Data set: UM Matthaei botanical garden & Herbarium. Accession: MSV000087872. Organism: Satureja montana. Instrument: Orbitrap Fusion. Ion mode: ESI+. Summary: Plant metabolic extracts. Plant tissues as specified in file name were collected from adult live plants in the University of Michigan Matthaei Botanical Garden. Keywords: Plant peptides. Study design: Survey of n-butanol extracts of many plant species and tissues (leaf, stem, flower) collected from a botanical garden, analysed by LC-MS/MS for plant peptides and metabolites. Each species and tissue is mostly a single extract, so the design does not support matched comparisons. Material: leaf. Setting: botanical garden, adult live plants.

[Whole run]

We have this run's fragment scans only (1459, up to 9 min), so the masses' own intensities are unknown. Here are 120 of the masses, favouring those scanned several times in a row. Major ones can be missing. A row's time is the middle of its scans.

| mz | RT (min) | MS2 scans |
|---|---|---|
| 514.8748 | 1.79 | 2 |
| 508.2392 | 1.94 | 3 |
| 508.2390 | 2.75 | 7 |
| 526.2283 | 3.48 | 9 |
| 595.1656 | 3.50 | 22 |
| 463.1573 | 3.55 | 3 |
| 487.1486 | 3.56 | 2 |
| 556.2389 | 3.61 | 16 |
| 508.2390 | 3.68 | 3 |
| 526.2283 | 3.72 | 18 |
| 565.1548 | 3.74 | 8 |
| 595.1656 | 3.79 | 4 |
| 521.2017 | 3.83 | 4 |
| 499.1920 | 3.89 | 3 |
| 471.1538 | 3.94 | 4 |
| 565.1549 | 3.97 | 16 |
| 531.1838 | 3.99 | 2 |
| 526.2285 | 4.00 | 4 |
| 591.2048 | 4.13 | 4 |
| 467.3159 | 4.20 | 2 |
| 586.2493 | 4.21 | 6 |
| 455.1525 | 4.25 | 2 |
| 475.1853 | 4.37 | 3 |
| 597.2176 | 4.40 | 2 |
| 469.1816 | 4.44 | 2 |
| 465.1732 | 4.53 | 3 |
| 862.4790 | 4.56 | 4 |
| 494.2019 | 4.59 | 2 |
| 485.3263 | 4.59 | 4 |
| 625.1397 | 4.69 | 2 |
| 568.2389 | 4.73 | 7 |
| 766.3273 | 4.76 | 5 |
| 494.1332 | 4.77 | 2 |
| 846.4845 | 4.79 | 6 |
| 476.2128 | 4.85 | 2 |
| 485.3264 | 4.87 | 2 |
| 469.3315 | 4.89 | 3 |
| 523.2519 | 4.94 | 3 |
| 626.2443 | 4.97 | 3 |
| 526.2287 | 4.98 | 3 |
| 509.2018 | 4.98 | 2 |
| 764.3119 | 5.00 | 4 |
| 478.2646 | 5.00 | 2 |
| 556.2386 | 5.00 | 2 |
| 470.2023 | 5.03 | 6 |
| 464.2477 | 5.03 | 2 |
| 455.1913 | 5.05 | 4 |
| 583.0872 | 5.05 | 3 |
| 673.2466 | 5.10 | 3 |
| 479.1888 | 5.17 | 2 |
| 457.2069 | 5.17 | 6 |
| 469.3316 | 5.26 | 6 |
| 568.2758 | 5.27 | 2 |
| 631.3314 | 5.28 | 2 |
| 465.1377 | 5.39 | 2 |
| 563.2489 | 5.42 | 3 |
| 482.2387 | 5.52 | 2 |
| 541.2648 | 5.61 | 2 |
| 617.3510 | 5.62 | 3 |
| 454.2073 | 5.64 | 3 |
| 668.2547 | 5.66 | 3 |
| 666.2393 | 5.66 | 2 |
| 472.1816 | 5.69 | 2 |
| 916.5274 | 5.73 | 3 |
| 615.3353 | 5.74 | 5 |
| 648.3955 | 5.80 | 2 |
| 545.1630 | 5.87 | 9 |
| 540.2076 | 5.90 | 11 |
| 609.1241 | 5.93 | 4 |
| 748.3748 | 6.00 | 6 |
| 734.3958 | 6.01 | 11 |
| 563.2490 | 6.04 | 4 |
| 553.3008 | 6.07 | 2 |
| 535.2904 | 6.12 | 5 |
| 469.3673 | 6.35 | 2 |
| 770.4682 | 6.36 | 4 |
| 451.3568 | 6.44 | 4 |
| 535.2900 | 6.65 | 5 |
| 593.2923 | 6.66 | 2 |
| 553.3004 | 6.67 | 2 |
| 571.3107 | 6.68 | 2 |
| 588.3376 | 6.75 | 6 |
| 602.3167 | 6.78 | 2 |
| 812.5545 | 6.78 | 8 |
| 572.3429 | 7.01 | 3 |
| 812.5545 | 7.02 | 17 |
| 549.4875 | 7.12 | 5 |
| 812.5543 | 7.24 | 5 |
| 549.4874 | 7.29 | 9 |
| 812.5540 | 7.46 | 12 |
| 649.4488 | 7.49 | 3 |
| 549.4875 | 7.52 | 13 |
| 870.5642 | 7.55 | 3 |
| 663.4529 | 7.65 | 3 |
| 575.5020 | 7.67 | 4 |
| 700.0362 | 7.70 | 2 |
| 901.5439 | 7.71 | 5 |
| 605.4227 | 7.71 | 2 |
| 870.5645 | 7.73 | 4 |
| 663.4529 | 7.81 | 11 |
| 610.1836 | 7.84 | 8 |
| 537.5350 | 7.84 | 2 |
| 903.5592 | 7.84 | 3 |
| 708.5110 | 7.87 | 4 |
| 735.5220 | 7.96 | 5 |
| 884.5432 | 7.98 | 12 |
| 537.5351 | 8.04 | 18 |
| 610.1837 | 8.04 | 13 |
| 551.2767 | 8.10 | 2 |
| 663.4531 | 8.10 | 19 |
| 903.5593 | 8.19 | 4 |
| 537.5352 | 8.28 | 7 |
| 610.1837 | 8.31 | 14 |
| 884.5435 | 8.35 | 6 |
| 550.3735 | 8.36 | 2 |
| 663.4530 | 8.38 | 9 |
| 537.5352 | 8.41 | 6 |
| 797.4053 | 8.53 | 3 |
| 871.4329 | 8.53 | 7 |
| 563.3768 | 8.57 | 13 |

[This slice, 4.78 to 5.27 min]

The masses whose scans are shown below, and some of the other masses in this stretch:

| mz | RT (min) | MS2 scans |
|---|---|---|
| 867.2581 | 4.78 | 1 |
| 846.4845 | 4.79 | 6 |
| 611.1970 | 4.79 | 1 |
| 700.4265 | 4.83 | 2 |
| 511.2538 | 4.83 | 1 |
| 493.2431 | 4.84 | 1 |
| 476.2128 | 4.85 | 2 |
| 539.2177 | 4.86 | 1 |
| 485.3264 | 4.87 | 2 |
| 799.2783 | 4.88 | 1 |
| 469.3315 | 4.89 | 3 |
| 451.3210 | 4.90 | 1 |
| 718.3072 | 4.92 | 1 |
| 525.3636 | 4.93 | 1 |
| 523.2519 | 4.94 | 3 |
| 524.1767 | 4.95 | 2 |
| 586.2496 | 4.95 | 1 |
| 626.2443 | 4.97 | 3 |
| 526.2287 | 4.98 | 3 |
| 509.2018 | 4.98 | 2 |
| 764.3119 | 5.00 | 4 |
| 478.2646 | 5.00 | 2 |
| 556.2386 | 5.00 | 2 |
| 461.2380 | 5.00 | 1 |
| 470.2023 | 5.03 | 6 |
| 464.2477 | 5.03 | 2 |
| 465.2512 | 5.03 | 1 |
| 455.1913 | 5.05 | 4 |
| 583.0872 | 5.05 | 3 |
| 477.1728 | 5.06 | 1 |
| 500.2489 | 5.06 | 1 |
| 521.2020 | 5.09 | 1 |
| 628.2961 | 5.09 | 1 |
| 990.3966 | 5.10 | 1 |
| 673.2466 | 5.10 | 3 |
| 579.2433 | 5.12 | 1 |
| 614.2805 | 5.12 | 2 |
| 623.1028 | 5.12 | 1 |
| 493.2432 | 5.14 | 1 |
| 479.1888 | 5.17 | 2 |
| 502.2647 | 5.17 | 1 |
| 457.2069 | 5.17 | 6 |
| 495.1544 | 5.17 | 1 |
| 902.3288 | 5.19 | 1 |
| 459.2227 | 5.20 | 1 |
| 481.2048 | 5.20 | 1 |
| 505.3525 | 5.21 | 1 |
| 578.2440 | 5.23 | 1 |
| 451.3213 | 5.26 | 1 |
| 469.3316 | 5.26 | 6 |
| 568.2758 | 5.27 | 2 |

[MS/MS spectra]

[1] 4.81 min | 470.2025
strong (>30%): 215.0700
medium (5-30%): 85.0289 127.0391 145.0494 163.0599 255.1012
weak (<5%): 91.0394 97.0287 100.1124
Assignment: Ion C22H32NO10+, likely [M+NH4]+ of C22H28O10; structure open.
Annotated peaks:
  85.0289: C4H5O2+
  127.0391: C6H7O3+
  145.0494: C6H9O4+
  163.0599: C6H11O5+
  215.0700: C13H11O3+
  255.1012: C16H15O3+

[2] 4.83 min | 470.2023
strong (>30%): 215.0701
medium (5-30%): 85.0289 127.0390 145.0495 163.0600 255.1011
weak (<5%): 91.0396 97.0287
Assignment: Ion C22H32NO10+, likely [M+NH4]+ of C22H28O10; structure open.
Annotated peaks:
  85.0289: C4H5O2+
  97.0287: C5H5O2+
  127.0390: C6H7O3+
  145.0495: C6H9O4+
  163.0600: C6H11O5+
  215.0701: C13H11O3+
  255.1011: C16H15O3+

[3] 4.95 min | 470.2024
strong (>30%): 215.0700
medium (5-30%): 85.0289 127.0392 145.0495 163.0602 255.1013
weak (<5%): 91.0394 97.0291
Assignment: Ion C22H32NO10+, likely [M+NH4]+ of C22H28O10; structure open.
Annotated peaks:
  85.0289: C4H5O2+
  97.0291: C5H5O2+
  127.0392: C6H7O3+
  145.0495: C6H9O4+
  163.0602: C6H11O5+
  215.0700: C13H11O3+
  255.1013: C16H15O3+

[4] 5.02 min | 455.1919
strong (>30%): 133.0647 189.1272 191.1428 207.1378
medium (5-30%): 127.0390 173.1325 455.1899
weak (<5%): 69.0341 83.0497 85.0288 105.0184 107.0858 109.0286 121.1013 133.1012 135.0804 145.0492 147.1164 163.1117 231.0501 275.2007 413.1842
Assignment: Best ion formula, uncertain: C22H31O10+.
Annotated peaks:
  69.0341: C4H5O+
  127.0390: C6H7O3+
  133.0647: C9H9O+
  173.1325: C13H17+
  189.1272: C13H17O+
  191.1428: C13H19O+
  207.1378: C13H19O2+
  455.1899: precursor

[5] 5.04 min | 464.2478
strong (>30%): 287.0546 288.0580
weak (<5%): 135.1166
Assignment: Best ion formula, uncertain: C21H38NO10+. A better scan would help confirm this. Much of the strong signal is not assigned to this ion.

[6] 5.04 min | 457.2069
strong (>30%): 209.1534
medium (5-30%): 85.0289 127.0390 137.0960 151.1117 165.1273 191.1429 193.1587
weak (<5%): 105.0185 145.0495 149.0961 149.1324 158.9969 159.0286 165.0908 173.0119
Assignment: Ion formula C22H33O10+; adduct and structure open. Likely class: Fatty Acyls.
Annotated peaks:
  85.0289: C4H5O2+
  127.0390: C6H7O3+
  137.0960: C9H13O+
  151.1117: C10H15O+
  165.1273: C11H17O+
  191.1429: C13H19O+
  193.1587: C13H21O+
  209.1534: C13H21O2+

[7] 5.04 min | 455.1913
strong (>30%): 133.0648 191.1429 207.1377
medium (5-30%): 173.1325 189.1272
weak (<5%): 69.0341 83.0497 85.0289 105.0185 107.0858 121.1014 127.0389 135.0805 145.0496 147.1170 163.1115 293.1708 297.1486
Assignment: Best ion formula, uncertain: C22H31O10+.
Annotated peaks:
  127.0389: C6H7O3+
  133.0648: C9H9O+
  173.1325: C13H17+
  189.1272: C13H17O+
  191.1429: C13H19O+
  207.1377: C13H19O2+

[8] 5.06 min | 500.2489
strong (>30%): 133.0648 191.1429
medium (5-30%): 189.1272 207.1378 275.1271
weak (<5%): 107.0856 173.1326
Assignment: Best ion formula, uncertain: C24H38NO10+. This ion alone may not settle the call.
Annotated peaks:
  133.0648: C9H9O+
  189.1272: C13H17O+
  191.1429: C13H19O+
  207.1378: C13H19O2+
  275.1271: C16H19O4+

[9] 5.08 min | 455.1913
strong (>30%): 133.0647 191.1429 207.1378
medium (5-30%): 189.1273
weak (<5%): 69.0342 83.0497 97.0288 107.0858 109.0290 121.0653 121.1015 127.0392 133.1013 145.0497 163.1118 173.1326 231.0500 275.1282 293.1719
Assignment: Best ion formula, uncertain: C22H31O10+.
Annotated peaks:
  69.0342: C4H5O+
  127.0392: C6H7O3+
  133.0647: C9H9O+
  173.1326: C13H17+
  189.1273: C13H17O+
  191.1429: C13H19O+
  207.1378: C13H19O2+

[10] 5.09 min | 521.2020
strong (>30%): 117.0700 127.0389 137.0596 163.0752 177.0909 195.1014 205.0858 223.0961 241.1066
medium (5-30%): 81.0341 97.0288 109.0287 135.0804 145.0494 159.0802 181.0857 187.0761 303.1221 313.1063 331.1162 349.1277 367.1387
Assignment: Ion formula C26H33O11+; adduct and structure open.
Annotated peaks:
  81.0341: C5H5O+
  97.0288: C5H5O2+
  109.0287: C6H5O2+
  117.0700: C9H9+
  127.0389: C6H7O3+
  135.0804: C9H11O+
  137.0596: C8H9O2+
  145.0494: C6H9O4+
  159.0802: C11H11O+
  163.0752: C10H11O2+
  177.0909: C11H13O2+
  181.0857: C10H13O3+
  187.0761: C12H11O2+
  195.1014: C11H15O3+
  205.0858: C12H13O3+
  223.0961: C12H15O4+
  241.1066: C12H17O5+
  303.1221: C17H19O5+
  313.1063: C18H17O5+
  331.1162: C18H19O6+
  349.1277: C18H21O7+
  367.1387: C18H23O8+

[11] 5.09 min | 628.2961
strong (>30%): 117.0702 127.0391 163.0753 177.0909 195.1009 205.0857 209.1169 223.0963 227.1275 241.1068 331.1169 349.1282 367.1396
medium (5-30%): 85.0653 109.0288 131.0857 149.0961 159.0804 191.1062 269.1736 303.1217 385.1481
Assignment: Ion C30H46NO13+, likely [M+NH4]+ of C30H42O13; structure open.
Annotated peaks:
  85.0653: C5H9O+
  109.0288: C6H5O2+
  117.0702: C9H9+
  127.0391: C6H7O3+
  131.0857: C10H11+
  149.0961: C10H13O+
  159.0804: C11H11O+
  163.0753: C10H11O2+
  177.0909: C11H13O2+
  191.1062: C12H15O2+
  195.1009: C11H15O3+
  205.0857: C12H13O3+
  209.1169: C12H17O3+
  223.0963: C12H15O4+
  227.1275: C12H19O4+
  241.1068: C12H17O5+
  269.1736: C15H25O4+
  303.1217: C17H19O5+
  331.1169: C18H19O6+
  349.1282: C18H21O7+
  367.1396: C18H23O8+
  385.1481: C18H25O9+

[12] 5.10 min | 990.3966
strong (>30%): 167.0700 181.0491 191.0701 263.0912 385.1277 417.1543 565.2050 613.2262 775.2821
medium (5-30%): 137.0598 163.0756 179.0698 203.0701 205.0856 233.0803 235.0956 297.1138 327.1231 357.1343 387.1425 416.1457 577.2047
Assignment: Ion C48H64NO21+, likely [M+NH4]+ of C48H60O21; structure open. Likely class: Lignan glycosides.
Annotated peaks:
  137.0598: C8H9O2+
  163.0756: C10H11O2+
  167.0700: C9H11O3+
  179.0698: C10H11O3+
  181.0491: C9H9O4+
  191.0701: C11H11O3+
  203.0701: C12H11O3+
  205.0856: C12H13O3+
  233.0803: C13H13O4+
  235.0956: C13H15O4+
  263.0912: C14H15O5+
  297.1138: C18H17O4+
  327.1231: C19H19O5+
  357.1343: C20H21O6+
  385.1277: C21H21O7+
  387.1425: C21H23O7+
  416.1457: C32H18N+
  417.1543: C22H25O8+
  565.2050: C31H33O10+
  577.2047: C32H33O10+
  613.2262: C32H37O12+
  775.2821: C38H47O17+

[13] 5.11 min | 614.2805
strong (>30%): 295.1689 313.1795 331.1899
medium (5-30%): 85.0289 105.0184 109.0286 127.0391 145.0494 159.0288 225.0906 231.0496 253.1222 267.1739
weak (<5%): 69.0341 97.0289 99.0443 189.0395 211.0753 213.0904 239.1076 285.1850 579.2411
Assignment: Ion C29H44NO13+, likely [M+NH4]+ of C29H40O13; structure open. Likely class: Prenol lipids.
Annotated peaks:
  85.0289: C4H5O2+
  105.0184: C3H5O4+
  109.0286: C6H5O2+
  127.0391: C6H7O3+
  145.0494: C6H9O4+
  159.0288: C6H7O5+
  225.0906: C15H13O2+
  231.0496: C9H11O7+
  239.1076: C16H15O2+
  253.1222: C17H17O2+
  267.1739: C19H23O+
  295.1689: C20H23O2+
  313.1795: C20H25O3+
  331.1899: C20H27O4+

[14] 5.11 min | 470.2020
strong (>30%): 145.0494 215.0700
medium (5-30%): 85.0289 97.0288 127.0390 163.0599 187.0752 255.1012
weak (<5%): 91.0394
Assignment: Ion C22H32NO10+, likely [M+NH4]+ of C22H28O10; structure open.
Annotated peaks:
  85.0289: C4H5O2+
  97.0288: C5H5O2+
  127.0390: C6H7O3+
  145.0494: C6H9O4+
  163.0599: C6H11O5+
  187.0752: C12H11O2+
  215.0700: C13H11O3+
  255.1012: C16H15O3+

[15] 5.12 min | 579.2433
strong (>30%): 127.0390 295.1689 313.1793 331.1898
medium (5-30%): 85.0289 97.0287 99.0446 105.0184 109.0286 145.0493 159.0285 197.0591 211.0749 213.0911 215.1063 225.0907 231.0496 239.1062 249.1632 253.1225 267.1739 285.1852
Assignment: Comes out with scan 13, and the two masses fit one molecule, C29H40O13, as [M+NH4]+ there and [M+H-H2O]+ here. That would make the ion C29H39O12+.
Annotated peaks:
  85.0289: C4H5O2+
  97.0287: C5H5O2+
  99.0446: C5H7O2+
  105.0184: C3H5O4+
  109.0286: C6H5O2+
  127.0390: C6H7O3+
  145.0493: C6H9O4+
  159.0285: C6H7O5+
  197.0591: C13H9O2+
  211.0749: C14H11O2+
  213.0911: C14H13O2+
  215.1063: C14H15O2+
  225.0907: C15H13O2+
  231.0496: C9H11O7+
  239.1062: C16H15O2+
  249.1632: C19H21+
  253.1225: C17H17O2+
  267.1739: C19H23O+
  285.1852: C19H25O2+
  295.1689: C20H23O2+
  313.1793: C20H25O3+
  331.1898: C20H27O4+

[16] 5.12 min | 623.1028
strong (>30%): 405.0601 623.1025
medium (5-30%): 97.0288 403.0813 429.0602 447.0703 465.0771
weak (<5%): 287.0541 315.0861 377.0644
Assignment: Best ion formula, uncertain: C30H23O15+.
Annotated peaks:
  97.0288: C5H5O2+
  377.0644: C21H13O7+
  403.0813: C23H15O7+
  405.0601: C22H13O8+
  429.0602: C24H13O8+
  447.0703: C24H15O9+
  623.1025: precursor

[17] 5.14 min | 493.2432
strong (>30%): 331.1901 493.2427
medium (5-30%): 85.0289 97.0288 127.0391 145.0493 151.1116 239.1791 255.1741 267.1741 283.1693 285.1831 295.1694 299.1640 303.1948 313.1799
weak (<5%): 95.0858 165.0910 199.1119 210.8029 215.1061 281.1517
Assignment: Ion formula C26H37O9+; adduct and structure open. A better scan would help confirm this.
Annotated peaks:
  85.0289: C4H5O2+
  97.0288: C5H5O2+
  127.0391: C6H7O3+
  145.0493: C6H9O4+
  151.1116: C10H15O+
  239.1791: C18H23+
  255.1741: C18H23O+
  267.1741: C19H23O+
  283.1693: C19H23O2+
  295.1694: C20H23O2+
  299.1640: C19H23O3+
  303.1948: C19H27O3+
  313.1799: C20H25O3+
  331.1901: C20H27O4+
  493.2427: precursor

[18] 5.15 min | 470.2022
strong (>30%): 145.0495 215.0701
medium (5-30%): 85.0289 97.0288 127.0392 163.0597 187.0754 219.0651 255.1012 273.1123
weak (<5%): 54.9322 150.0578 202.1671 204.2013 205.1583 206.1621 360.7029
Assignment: Ion C22H32NO10+, likely [M+NH4]+ of C22H28O10; structure open.
Annotated peaks:
  85.0289: C4H5O2+
  97.0288: C5H5O2+
  127.0392: C6H7O3+
  145.0495: C6H9O4+
  163.0597: C6H11O5+
  187.0754: C12H11O2+
  215.0701: C13H11O3+
  219.0651: C12H11O4+
  255.1012: C16H15O3+
  273.1123: C16H17O4+

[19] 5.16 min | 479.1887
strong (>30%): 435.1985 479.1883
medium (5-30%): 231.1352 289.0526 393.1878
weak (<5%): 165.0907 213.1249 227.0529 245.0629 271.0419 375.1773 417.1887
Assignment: Ion C22H32NaO10+, likely [M+Na]+ of C22H32O10; structure open.
Annotated peaks:
  231.1352: C13H20NaO2+
  245.0629: C8H14NaO7+
  271.0419: C9H12NaO8+
  289.0526: C9H14NaO9+
  375.1773: C19H28NaO6+
  393.1878: C19H30NaO7+
  417.1887: C21H30NaO7+
  435.1985: C21H32NaO8+
  479.1883: precursor
Candidates for C22H32O10 [M+Na]+, with the chance of each:
  CC1=CC(=O)CC(C)(C)C1C=CC(C)OC1OC(COC(=O)CC(=O)O)C(O)C(O)C1O (in silico) (0.16)
  not listed (0.84)

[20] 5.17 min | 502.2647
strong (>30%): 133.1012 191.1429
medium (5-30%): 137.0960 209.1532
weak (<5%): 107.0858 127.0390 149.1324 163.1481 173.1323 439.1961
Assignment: Ion C24H40NO10+, likely [M+NH4]+ of C24H36O10; structure open. Likely class: Fatty Acyls.
Annotated peaks:
  107.0858: C8H11+
  133.1012: C10H13+
  137.0960: C9H13O+
  149.1324: C11H17+
  173.1323: C13H17+
  191.1429: C13H19O+
  209.1532: C13H21O2+

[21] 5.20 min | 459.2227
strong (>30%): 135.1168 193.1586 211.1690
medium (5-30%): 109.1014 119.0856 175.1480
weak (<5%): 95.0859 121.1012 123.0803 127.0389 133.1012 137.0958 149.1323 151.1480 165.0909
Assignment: Tentatively CC1=CC(=O)CC(C)(C)C1CCC(C)OC1OC(COC(=O)CC(=O)O)C(O)C(O)C1O or a related isomer (C22H34O10, [M+H]+).
Annotated peaks:
  109.1014: C8H13+
  119.0856: C9H11+
  133.1012: C10H13+
  135.1168: C10H15+
  175.1480: C13H19+
  193.1586: C13H21O+
  211.1690: C13H23O2+

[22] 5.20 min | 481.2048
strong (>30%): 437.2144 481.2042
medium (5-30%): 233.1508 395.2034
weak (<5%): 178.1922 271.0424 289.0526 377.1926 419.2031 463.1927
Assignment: Elutes with scan 21, and the two masses fit one molecule, C22H34O10, as [M+H]+ there and [M+Na]+ here. So this ion is probably C22H34NaO10+.
Annotated peaks:
  233.1508: C13H22NaO2+
  271.0424: C9H12NaO8+
  289.0526: C9H14NaO9+
  377.1926: C19H30NaO6+
  395.2034: C19H32NaO7+
  419.2031: C21H32NaO7+
  437.2144: C21H34NaO8+
  481.2042: precursor
Candidates for C22H34O10 [M+Na]+, with the chance of each:
  CC1=CC(=O)CC(C)(C)C1CCC(C)OC1OC(COC(=O)CC(=O)O)C(O)C(O)C1O (0.35)
  not listed (0.65)

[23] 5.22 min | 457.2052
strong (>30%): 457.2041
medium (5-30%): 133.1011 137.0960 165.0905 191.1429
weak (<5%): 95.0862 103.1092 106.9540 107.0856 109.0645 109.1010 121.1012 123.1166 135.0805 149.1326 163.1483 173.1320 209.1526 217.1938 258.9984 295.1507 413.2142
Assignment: Comes out with scan 19, and together they fit one molecule, C22H32O10, as [M+Na]+ there and [M+H]+ here. Without that clue: Formula candidates: C20H34NaO10+, score 0.08. Mass differences fit C12H20O10 to 133.1011. Fragments with one fitting formula: 173.1320 C13H17+, 149.1326 C11H17+, 133.1011 C10H13+, 123.1166 C9H15+, 121.1012 C9H13+, 107.0856 C8H11+.

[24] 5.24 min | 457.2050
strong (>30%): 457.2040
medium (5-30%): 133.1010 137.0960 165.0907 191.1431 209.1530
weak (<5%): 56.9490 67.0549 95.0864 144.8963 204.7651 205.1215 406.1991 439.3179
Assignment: Elutes with scan 19, and the two masses fit one molecule, C22H32O10, as [M+Na]+ there and [M+H]+ here. Without that clue: Formula candidates: C22H33O10+, score 0.21. Mass differences fit C12H20O10 to 133.1010. Fragments with one fitting formula: 133.1010 C10H13+, 95.0864 C7H11+, 67.0549 C5H7+.

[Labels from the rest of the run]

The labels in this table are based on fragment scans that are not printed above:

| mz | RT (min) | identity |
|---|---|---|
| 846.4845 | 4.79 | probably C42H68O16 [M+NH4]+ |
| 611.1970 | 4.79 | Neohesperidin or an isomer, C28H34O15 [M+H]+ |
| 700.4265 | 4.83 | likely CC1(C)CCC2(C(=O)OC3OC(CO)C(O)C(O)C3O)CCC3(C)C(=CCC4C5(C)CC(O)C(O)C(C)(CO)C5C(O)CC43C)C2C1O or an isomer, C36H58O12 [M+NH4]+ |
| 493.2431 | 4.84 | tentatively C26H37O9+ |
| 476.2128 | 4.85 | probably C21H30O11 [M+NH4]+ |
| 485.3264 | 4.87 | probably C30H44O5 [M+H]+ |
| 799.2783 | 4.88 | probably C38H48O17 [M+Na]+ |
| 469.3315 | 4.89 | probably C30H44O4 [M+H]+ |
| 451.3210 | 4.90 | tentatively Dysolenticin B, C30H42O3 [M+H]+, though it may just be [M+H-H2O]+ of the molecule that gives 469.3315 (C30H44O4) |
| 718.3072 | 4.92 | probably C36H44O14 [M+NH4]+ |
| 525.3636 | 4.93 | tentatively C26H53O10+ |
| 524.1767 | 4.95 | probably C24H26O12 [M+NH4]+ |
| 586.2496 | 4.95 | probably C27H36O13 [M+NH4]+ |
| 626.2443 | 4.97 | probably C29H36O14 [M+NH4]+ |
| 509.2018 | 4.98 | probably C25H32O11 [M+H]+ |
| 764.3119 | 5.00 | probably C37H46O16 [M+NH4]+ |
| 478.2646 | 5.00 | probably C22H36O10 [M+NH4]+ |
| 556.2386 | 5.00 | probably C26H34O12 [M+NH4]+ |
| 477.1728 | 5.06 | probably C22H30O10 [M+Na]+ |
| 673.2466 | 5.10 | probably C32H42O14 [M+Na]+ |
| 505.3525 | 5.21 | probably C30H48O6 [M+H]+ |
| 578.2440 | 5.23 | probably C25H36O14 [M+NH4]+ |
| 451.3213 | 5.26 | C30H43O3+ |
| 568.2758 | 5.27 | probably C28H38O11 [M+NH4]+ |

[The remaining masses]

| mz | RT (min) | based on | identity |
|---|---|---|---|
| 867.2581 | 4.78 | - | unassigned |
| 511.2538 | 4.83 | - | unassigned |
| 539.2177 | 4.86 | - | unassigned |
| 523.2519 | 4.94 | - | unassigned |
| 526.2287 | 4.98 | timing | probably [M+NH4]+ of the molecule that gives 509.2018 (C25H32O11) |
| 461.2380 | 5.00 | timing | probably [M+H]+ of the molecule that gives 478.2646 (C22H36O10) |
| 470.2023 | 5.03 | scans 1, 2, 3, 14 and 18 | probably C22H28O10 [M+NH4]+ |
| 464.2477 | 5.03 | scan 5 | tentatively C21H38NO10+ (the spectrum may be mixed) |
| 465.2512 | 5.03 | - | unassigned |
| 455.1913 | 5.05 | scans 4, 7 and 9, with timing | probably [M+H]+ of the molecule that gives 477.1728 (C22H30O10) |
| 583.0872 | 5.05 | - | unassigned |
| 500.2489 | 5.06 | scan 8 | tentatively C24H38NO10+ |
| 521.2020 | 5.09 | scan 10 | C26H33O11+ |
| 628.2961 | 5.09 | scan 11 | probably C30H42O13 [M+NH4]+ |
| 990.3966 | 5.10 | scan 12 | probably C48H60O21 [M+NH4]+ |
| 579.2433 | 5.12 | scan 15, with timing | probably [M+H-H2O]+ of the molecule that gives 614.2805 (C29H40O13) |
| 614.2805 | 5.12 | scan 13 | probably C29H40O13 [M+NH4]+ |
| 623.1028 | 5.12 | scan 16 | tentatively C30H23O15+ |
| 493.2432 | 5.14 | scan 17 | probably C26H37O9+ |
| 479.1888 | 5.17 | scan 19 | probably C22H32O10 [M+Na]+ |
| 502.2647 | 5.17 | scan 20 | probably C24H36O10 [M+NH4]+ |
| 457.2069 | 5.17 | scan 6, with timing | probably [M+H]+ of the molecule that gives 479.1888 (C22H32O10) |
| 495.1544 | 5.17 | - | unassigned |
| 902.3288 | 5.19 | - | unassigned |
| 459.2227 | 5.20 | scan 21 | tentatively CC1=CC(=O)CC(C)(C)C1CCC(C)OC1OC(COC(=O)CC(=O)O)C(O)C(O)C1O or an isomer, C22H34O10 [M+H]+ |
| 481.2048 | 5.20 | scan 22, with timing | probably [M+Na]+ of the molecule that gives 459.2227 (C22H34O10) |
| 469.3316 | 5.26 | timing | probably [M+H-2H2O]+ of the molecule that gives 505.3525 (C30H48O6) |

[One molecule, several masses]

- At 4.98 min, 2 masses probably come from one molecule, C25H32O11: 509.2018 [M+H]+ and 526.2287 [M+NH4]+.
- At 5.00 min, 2 masses probably come from one molecule, C22H36O10: 478.2646 [M+NH4]+ and 461.2380 [M+H]+.
- At 5.06 min, 2 masses probably come from one molecule, C22H30O10: 477.1728 [M+Na]+ and 455.1913 [M+H]+.
- At 5.12 min, 2 masses probably come from one molecule, C29H40O13: 614.2805 [M+NH4]+ and 579.2433 [M+H-H2O]+.
- At 5.17 min, 2 masses probably come from one molecule, C22H32O10: 479.1888 [M+Na]+ and 457.2069 [M+H]+.
- At 5.20 min, 2 masses probably come from one molecule, tentatively CC1=CC(=O)CC(C)(C)C1CCC(C)OC1OC(COC(=O)CC(=O)O)C(O)C(O)C1O or an isomer (C22H34O10): 459.2227 [M+H]+ and 481.2048 [M+Na]+.
- At 5.21 min, 2 masses probably come from one molecule, C30H48O6: 505.3525 [M+H]+ and 469.3316 [M+H-2H2O]+.